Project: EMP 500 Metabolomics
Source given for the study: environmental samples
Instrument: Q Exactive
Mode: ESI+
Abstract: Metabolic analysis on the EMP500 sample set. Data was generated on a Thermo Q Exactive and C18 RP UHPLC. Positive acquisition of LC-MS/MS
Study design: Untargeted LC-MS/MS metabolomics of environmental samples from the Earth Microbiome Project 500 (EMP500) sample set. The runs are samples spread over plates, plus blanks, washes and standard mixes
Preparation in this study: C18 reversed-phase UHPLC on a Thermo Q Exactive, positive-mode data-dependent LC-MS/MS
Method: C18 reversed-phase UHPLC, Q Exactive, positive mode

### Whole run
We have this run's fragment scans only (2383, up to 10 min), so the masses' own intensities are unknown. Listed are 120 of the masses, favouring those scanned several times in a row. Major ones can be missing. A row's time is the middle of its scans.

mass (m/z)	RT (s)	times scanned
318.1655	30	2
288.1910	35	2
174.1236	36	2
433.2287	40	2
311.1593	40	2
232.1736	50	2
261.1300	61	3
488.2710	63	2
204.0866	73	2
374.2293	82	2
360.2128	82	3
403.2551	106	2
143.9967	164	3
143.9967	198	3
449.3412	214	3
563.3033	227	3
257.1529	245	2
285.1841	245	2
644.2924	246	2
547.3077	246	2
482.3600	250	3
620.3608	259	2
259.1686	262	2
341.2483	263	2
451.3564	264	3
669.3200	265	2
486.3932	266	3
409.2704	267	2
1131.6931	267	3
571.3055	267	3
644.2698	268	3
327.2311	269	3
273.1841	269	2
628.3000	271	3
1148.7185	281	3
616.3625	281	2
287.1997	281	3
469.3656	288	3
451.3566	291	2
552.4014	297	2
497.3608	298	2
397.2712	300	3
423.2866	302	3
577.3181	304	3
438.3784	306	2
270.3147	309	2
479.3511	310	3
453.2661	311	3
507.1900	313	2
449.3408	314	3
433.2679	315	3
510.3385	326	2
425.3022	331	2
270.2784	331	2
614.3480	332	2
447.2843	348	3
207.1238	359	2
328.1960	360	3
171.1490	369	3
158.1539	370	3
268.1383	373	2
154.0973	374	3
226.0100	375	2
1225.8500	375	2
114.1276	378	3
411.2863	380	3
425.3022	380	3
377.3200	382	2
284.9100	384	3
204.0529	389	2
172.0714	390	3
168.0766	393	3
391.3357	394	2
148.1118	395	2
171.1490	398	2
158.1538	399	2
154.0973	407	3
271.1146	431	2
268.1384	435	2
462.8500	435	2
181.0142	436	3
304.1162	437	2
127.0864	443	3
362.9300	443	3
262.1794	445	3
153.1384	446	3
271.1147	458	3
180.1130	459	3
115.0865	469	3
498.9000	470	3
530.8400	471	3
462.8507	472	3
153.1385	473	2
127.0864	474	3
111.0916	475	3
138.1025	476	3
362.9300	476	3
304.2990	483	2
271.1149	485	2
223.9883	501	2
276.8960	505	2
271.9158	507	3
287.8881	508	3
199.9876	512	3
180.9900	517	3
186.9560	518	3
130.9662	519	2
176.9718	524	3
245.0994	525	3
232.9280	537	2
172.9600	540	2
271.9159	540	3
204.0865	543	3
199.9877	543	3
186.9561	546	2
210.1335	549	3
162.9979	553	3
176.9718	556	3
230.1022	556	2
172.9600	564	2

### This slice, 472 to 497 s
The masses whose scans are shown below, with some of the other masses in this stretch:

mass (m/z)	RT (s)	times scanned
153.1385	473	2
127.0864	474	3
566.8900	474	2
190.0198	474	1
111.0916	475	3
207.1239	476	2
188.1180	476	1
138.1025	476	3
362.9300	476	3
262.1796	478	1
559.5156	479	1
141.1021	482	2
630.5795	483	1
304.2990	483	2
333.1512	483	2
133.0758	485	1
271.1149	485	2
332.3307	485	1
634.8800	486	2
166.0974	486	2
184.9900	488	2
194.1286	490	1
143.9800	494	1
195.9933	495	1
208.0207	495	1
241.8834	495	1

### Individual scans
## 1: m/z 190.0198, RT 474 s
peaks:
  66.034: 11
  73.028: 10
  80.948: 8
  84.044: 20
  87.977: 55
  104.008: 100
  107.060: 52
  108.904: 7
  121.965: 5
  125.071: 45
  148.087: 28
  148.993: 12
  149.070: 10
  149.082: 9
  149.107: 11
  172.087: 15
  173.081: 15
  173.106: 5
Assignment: No annotation.

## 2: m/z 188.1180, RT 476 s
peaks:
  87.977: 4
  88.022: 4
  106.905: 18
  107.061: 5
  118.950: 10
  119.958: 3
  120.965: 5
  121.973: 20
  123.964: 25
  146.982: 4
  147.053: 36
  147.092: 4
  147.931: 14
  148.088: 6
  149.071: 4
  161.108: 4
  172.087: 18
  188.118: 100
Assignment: Mass differences fit HCN to 161.108. Ion formula probably C11H14N3+. Another ion of the same compound would help confirm this.

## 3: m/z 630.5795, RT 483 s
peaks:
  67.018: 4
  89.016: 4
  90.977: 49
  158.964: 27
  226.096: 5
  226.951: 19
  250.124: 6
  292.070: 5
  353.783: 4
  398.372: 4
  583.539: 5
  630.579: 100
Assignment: Composition C39H77NNaO3+; not identified further. Another ion of the same compound would help confirm this.

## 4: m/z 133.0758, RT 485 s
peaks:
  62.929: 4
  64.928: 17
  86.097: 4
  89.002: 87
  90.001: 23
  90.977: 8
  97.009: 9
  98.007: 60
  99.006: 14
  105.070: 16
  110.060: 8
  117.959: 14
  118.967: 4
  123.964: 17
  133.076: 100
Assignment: Ion formula probably C8H9N2+. Another ion of the same compound would help confirm this. Some main peaks are unassigned, so the spectrum may be mixed.

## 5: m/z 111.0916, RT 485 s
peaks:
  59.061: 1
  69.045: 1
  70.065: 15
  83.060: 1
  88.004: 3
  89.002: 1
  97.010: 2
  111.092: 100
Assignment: Composition C6H11N2+; not identified further. Confidence 1.00.

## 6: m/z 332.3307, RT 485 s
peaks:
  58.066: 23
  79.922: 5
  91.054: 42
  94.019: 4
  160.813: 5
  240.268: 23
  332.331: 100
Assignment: Benzyl-dimethyl-tetradecylammonium, CCCCCCCCCCCCCC[N+](C)(C)Cc1ccccc1 or a close isomer (C23H42N, [M]+). Confidence 0.95. Likely class: Benzene and substituted derivatives.
Possible structures for C23H42N [M]+ (probability):
Benzyl-dimethyl-tetradecylammonium, CCCCCCCCCCCCCC[N+](C)(C)Cc1ccccc1 48%
none of these 52%

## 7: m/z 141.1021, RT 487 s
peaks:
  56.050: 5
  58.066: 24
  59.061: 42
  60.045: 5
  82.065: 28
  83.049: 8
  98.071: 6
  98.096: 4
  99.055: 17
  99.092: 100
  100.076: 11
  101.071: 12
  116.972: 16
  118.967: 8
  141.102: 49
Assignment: Composition C7H13N2O+; not identified further. Confidence 1.00.

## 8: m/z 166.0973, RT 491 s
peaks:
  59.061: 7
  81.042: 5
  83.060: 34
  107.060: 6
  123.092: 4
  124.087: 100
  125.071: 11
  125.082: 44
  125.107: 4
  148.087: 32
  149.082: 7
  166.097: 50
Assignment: Mass differences fit H2O to 148.087, C2H2O to 124.087. Ion C8H12N3O+, likely [M+H]+ of C8H11N3O; structure open. Confidence 0.88.
Possible structures for C8H11N3O [M+H]+ (probability):
N-(2,5-dimethylpyrimidin-4-yl)acetamide, CC(=O)Nc1nc(C)ncc1C (in silico) 9%
CC(=O)Nc1cnc(C)nc1C (in silico) 4%
CC(=O)Nc1nc(C)cnc1C (in silico) 4%
none of these 83%

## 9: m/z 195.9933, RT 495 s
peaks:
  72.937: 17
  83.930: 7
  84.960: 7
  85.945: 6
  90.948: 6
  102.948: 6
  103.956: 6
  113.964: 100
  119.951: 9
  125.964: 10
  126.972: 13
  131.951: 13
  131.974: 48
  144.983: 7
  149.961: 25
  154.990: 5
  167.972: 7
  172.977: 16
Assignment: Reads as inorganic or metal-containing ion. Confidence 0.80.

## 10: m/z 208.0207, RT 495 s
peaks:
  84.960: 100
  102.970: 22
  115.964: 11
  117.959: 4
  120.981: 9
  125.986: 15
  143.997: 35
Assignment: Reads as inorganic or metal-containing ion. Confidence 0.65.

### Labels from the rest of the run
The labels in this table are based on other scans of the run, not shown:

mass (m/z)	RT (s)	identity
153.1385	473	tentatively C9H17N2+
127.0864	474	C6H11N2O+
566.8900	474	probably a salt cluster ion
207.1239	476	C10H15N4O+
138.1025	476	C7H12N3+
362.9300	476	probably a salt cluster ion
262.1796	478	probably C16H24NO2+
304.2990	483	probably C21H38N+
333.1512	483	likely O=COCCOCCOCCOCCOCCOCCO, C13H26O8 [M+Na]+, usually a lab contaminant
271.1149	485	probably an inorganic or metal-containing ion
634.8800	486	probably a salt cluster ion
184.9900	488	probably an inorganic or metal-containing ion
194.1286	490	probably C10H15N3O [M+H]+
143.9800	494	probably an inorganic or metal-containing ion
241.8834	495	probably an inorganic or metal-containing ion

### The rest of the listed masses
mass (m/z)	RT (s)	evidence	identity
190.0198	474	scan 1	unassigned
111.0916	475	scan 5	C6H11N2+
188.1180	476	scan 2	tentatively C11H14N3+
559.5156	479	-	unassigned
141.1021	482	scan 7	C7H13N2O+
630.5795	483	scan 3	probably C39H77NNaO3+
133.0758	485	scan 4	tentatively C8H9N2+ (the spectrum may be mixed)
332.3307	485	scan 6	Benzyl-dimethyl-tetradecylammonium or an isomer, C23H42N [M]+, usually a lab contaminant
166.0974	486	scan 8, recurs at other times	probably C8H11N3O [M+H]+ (perhaps background, or a peak's tail)
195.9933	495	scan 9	probably an inorganic or metal-containing ion
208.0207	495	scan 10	probably an inorganic or metal-containing ion